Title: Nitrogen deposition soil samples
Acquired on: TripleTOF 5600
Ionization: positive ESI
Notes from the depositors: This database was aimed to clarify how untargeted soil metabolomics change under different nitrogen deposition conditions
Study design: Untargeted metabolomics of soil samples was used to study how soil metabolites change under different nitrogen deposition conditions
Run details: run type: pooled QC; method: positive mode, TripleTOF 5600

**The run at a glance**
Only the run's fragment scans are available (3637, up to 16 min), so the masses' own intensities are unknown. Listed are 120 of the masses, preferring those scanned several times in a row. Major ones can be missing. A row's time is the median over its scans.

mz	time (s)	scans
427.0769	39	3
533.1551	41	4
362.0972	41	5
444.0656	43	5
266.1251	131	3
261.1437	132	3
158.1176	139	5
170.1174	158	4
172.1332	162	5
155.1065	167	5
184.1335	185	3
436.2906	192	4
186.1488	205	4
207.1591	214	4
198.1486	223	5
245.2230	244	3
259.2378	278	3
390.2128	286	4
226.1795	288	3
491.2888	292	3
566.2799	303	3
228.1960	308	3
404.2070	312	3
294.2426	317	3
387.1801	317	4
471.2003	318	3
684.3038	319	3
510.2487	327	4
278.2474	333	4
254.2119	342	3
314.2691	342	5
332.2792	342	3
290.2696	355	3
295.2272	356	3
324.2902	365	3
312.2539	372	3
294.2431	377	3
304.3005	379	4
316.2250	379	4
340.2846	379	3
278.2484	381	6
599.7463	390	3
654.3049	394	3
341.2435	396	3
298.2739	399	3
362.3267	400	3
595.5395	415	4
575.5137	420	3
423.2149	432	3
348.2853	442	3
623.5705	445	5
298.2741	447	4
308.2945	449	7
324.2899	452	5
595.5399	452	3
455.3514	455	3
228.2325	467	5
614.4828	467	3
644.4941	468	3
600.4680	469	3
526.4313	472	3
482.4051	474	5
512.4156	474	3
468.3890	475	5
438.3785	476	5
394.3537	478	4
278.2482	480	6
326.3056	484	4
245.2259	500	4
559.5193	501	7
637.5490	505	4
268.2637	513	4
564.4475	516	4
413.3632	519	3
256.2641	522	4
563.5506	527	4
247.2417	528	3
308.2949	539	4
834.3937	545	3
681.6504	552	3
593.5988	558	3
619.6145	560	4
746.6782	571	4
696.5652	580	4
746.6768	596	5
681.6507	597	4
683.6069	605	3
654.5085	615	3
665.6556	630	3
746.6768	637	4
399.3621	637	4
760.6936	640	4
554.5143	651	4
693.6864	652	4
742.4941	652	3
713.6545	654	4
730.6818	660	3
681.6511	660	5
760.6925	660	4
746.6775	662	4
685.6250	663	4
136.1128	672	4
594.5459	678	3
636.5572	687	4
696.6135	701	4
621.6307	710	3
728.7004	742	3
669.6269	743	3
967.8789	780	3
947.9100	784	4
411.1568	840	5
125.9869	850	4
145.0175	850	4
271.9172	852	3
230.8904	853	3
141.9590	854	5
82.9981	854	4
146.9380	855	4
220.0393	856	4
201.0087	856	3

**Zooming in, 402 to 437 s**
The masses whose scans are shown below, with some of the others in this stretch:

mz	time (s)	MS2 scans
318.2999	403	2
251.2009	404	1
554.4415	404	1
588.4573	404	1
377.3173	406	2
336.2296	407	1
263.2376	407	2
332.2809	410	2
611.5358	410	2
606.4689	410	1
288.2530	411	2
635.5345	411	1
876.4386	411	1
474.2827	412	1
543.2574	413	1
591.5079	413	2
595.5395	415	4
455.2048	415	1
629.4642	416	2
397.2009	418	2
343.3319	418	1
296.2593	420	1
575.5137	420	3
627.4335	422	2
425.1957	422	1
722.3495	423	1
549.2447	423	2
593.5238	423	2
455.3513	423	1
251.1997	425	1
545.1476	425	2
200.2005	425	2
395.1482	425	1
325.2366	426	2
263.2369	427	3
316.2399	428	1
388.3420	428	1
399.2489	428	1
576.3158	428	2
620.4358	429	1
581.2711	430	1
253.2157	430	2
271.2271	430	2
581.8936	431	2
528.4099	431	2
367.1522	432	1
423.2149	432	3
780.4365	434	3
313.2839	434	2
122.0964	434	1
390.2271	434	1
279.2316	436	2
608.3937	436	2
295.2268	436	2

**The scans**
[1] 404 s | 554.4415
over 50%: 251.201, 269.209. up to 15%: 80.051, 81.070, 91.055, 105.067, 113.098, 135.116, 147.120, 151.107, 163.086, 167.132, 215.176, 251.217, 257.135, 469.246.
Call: Ion formula probably C32H60NO6+. Another ion of the same compound would help confirm this.

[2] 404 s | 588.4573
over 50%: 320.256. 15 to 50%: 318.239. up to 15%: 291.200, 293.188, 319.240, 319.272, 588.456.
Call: Ion formula probably C34H63NNaO5+. Another ion of the same compound would help confirm this.
Peaks:
  318.239: C18H33NNaO2+
  320.256: C18H35NNaO2+
  588.456: precursor

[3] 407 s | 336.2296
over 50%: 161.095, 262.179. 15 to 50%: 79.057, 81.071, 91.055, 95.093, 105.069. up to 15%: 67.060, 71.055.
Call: Low-mass fragments fit 91.055 C7H7+, 81.071 C6H9+. Candidate ion formulas, none certain: C18H30N3O3+, score 0.14. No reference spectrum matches.

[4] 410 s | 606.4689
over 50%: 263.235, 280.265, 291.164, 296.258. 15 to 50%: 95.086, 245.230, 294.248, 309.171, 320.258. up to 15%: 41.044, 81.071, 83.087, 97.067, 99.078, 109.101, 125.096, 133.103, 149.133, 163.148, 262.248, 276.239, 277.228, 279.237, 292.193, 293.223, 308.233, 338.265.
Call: Low-mass fragments fit 149.133 C11H17+, 95.086 C7H11+, 81.071 C6H9+. No confident formula. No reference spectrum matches.

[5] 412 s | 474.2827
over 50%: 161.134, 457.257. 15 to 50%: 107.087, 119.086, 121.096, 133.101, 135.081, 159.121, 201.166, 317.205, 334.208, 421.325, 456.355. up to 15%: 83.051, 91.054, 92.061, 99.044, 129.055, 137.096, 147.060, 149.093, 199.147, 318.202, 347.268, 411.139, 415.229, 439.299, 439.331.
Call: Mass differences fit NH3 to 457.257. Low-mass fragments fit 121.096 C4H13N2O2+, 119.086 C9H11+, 107.087 C8H11+, 91.054 C7H7+. No confident formula. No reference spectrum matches.

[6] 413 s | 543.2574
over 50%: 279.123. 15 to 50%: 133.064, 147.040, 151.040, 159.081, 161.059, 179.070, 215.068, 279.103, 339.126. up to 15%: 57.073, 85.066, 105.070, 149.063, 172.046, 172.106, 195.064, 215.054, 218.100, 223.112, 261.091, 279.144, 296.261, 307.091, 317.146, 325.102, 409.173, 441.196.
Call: Low-mass fragments fit 105.070 C8H9+, 85.066 C5H9O+. No confident formula. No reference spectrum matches.

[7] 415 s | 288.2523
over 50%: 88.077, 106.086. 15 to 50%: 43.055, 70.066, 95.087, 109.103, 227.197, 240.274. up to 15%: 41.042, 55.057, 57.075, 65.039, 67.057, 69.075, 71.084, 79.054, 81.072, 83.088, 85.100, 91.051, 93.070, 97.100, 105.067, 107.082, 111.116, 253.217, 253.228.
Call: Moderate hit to Lauryl diethanolamide, CCCCCCCCCCCC(=O)N(CCO)CCO; C16H33NO3 as [M+H]+. The formula is firmer than the structure. Chain isomers are possible. (Lipids and lipid-like molecules > Fatty Acyls).
Peaks:
  70.066: C4H8N+
  71.084: C5H11+
  88.077: C4H10NO+
  95.087: C7H11+
  97.100: C7H13+ (C9H21NO3 lost)
  106.086: C4H12NO2+ (C12H22O lost)

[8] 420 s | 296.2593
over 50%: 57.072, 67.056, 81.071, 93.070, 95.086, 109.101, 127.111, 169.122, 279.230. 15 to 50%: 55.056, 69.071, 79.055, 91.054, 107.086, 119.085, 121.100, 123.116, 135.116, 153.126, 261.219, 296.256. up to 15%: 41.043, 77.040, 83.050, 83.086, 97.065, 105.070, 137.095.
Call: The ion is C18H34NO2+.
Peaks:
  77.040: C6H5+
  79.055: C6H7+
  81.071: C6H9+
  83.050: C5H7O+
  83.086: C6H11+
  91.054: C7H7+
  93.070: C7H9+
  95.086: C7H11+
  97.065: C6H9O+ (C12H25NO lost)
  105.070: C8H9+
  107.086: C8H11+ (C10H23NO2 lost)
  109.101: C8H13+ (C10H21NO2 lost)
  119.085: C9H11+
  121.100: C9H13+ (C9H21NO2 lost)
  123.116: C9H15+ (C9H19NO2 lost)
  127.111: C8H15O+ (C10H19NO lost)
  135.116: C10H15+ (C8H19NO2 lost)
  137.095: C9H13O+ (C9H21NO lost)
  153.126: C10H17O+ (C8H17NO lost)
  169.122: C10H17O2+ (C8H17N lost)
  279.230: C18H31O2+ (NH3 lost)
  296.256: precursor

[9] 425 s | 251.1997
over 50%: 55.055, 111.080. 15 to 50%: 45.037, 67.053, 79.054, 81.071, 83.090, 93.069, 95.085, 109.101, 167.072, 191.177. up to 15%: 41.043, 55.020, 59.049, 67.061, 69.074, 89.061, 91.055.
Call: Likely formula C16H26O2 ([M+H]+, ion C16H27O2+).
Peaks:
  55.055: C4H7+ (C12H20O2 lost)
  59.049: C3H7O+ (C13H20O lost)
  67.053: C5H7+ (C11H20O2 lost)
  79.054: C6H7+ (C10H20O2 lost)
  81.071: C6H9+ (C10H18O2 lost)
  91.055: C7H7+ (C9H20O2 lost)
  93.069: C7H9+ (C9H18O2 lost)
  95.085: C7H11+ (C9H16O2 lost)
  109.101: C8H13+ (C8H14O2 lost)
  111.080: C7H11O+ (C9H16O lost)

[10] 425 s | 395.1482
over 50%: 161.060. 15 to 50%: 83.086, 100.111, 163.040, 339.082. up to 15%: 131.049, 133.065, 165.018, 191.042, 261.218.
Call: Ion formula probably C23H23O6+. A better scan would help confirm this.
Peaks:
  83.086: C6H11+
  131.049: C9H7O+
  133.065: C9H9O+
  161.060: C10H9O2+
  163.040: C9H7O3+

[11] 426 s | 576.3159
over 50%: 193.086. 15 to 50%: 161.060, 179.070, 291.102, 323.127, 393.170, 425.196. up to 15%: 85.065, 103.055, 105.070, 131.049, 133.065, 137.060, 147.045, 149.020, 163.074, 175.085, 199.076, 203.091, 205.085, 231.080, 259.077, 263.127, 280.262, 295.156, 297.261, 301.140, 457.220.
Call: Likely formula C31H42O9 ([M+NH4]+, ion C31H46NO9+).
Peaks:
  131.049: C9H7O+
  133.065: C9H9O+
  137.060: C8H9O2+
  161.060: C10H9O2+
  179.070: C10H11O3+
  193.086: C11H13O3+
  199.076: C13H11O2+
  231.080: C17H11O+
  259.077: C18H11O2+
  263.127: C15H19O4+
  280.262: C18H34NO+
  291.102: C19H15O3+
  457.220: C26H33O7+ (C5H13NO2 lost)
Ranked candidates for C31H42O9 [M+NH4]+:
  COc1cc(C(OC)C(COC(=O)CC(C)C)Oc2ccc(C=CCOC(=O)CC(C)C)cc2OC)ccc1O 13%
  something else 87%

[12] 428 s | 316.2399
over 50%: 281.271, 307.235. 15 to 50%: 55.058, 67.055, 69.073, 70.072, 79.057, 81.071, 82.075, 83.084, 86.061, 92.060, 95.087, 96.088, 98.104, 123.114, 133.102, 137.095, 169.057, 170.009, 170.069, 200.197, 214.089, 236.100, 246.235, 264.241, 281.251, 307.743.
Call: Low-mass fragments fit 133.102 C10H13+, 95.087 C7H11+, 86.061 C4H8NO+, 83.084 C6H11+, 81.071 C6H9+, 67.055 C5H7+. No confident formula. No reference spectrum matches.

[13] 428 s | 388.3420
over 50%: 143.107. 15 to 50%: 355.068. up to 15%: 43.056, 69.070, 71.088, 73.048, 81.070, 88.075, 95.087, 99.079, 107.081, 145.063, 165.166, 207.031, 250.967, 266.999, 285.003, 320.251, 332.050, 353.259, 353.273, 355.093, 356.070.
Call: Candidate ion formulas, none certain: C22H46NO4+, score 0.31. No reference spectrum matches.

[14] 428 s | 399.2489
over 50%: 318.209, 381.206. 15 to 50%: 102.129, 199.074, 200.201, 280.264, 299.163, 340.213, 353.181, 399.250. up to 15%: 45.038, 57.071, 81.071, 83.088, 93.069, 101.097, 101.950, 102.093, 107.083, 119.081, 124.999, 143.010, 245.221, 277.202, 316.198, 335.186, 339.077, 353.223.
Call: Ion formula probably C18H40O7P+. A better scan would help confirm this. Some main peaks are unassigned, so the spectrum may be mixed.

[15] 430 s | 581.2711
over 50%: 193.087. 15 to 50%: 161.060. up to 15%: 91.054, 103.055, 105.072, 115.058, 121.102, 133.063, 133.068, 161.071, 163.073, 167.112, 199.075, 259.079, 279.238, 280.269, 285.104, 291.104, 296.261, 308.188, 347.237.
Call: Appears at about the same time as scan 11, and together they fit one molecule, C31H42O9, as [M+NH4]+ there and [M+Na]+ here. [M+Na]+ of C31H42O9; best candidate, uncertain: COc1cc(C(OC)C(COC(=O)CC(C)C)Oc2ccc(C=CCOC(=O)CC(C)C)cc2OC)ccc1O. Likely class: Phenols.
Peaks:
  103.055: C8H7+
  161.060: C10H9O2+
  163.073: C8H12NaO2+
  193.087: C11H13O3+
  259.079: C9H16NaO7+
Ranked candidates for C31H42O9 [M+Na]+:
  COc1cc(C(OC)C(COC(=O)CC(C)C)Oc2ccc(C=CCOC(=O)CC(C)C)cc2OC)ccc1O 51%
  something else 49%

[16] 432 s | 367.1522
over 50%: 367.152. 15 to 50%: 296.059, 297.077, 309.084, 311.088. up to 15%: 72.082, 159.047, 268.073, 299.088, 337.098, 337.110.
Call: Ion formula probably C22H23O5+. May be an in-source fragment.

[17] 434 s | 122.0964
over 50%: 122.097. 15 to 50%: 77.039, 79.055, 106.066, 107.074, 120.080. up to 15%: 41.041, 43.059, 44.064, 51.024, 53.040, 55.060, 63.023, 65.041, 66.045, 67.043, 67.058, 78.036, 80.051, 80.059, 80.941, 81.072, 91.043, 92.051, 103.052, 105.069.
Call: Likely formula C8H11N ([M+H]+, ion C8H12N+). Likely class: Pyridines and derivatives.
Peaks:
  51.024: C4H3+ (C4H9N lost)
  77.039: C6H5+ (C2H7N lost)
  79.055: C6H7+ (C2H5N lost)
  106.066: C7H8N+ (CH4 lost)
  107.074: C7H9N+•
  122.097: precursor
Ranked candidates for C8H11N [M+H]+:
  2,4,6-Trimethylpyridine, Cc1cc(C)nc(C)c1 28%
  2,3,6-trimethylpyridine, Cc1ccc(C)c(C)n1 6%
  2,3,5-Trimethylpyridine, Cc1cnc(C)c(C)c1 4%
  something else 62%

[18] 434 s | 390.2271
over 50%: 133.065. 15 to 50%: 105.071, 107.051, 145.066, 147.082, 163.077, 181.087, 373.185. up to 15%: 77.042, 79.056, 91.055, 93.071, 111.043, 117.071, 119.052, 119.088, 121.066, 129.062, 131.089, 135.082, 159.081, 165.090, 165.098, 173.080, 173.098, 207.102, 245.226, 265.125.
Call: The ion is C22H32NO5+.
Peaks:
  91.055: C7H7+
  93.071: C7H9+
  105.071: C8H9+
  111.043: C6H7O2+
  117.071: C9H9+
  121.066: C8H9O+
  133.065: C9H9O+
  135.082: C9H11O+
  145.066: C10H9O+
  147.082: C10H11O+
  159.081: C11H11O+
  163.077: C10H11O2+
  173.080: C8H13O4+
  181.087: C10H13O3+
  207.102: C12H15O3+ (C10H17NO2 lost)
  245.226: C18H29+ (C4H3NO5 lost)

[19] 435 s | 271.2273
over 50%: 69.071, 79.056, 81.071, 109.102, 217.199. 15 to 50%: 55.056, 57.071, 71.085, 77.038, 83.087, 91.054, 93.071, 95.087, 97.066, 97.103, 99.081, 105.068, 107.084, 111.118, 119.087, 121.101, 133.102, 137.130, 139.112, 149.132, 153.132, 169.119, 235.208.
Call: The ion is C16H31O3+.

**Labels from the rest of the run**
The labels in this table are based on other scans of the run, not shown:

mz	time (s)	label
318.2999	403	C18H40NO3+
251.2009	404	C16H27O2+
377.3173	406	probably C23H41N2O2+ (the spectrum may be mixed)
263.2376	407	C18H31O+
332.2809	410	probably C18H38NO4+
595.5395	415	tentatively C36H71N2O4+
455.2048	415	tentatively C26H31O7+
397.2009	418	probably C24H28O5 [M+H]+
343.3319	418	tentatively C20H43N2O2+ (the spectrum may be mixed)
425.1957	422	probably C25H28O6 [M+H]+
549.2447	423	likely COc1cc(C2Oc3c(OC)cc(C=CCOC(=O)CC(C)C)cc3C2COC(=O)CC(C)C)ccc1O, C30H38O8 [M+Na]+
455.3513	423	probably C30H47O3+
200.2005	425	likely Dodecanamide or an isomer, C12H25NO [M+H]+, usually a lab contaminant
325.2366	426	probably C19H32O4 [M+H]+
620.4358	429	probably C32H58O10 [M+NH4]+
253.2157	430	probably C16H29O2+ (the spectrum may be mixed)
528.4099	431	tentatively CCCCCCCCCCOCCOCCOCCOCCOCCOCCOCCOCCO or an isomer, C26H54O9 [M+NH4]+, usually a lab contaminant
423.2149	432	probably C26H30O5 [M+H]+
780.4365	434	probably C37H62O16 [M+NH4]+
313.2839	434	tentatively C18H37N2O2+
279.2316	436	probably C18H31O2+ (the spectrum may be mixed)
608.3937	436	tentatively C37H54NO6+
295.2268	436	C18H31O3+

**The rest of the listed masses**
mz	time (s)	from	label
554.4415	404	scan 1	tentatively C32H60NO6+
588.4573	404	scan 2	tentatively C34H63NNaO5+
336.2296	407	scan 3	unknown
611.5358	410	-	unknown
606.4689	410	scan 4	unknown
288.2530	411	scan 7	tentatively Lauryl diethanolamide or an isomer, C16H33NO3 [M+H]+, usually a lab contaminant
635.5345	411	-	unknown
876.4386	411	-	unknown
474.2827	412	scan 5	unknown
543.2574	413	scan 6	unknown
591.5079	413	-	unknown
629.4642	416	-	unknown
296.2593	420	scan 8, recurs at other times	C18H34NO2+ (perhaps background, or a peak's tail)
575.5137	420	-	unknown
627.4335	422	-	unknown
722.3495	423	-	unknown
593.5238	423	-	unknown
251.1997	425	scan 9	probably C16H26O2 [M+H]+
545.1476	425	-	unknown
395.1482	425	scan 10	tentatively C23H23O6+
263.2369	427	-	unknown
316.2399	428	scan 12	unknown
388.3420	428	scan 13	unknown
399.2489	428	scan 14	tentatively C18H40O7P+ (the spectrum may be mixed)
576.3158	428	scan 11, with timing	probably [M+NH4]+ of the molecule that gives 581.2711 (C31H42O9)
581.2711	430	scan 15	tentatively COc1cc(C(OC)C(COC(=O)CC(C)C)Oc2ccc(C=CCOC(=O)CC(C)C)cc2OC)ccc1O, C31H42O9 [M+Na]+
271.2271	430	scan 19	probably C16H31O3+
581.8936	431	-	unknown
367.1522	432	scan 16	tentatively C22H23O5+
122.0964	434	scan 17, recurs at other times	probably C8H11N [M+H]+ (perhaps background, or a peak's tail)
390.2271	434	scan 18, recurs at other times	C22H32NO5+ (perhaps background, or a peak's tail)

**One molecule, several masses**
- At 430 s, 2 masses probably come from one molecule, tentatively COc1cc(C(OC)C(COC(=O)CC(C)C)Oc2ccc(C=CCOC(=O)CC(C)C)cc2OC)ccc1O (C31H42O9): 581.2711 [M+Na]+ and 576.3158 [M+NH4]+.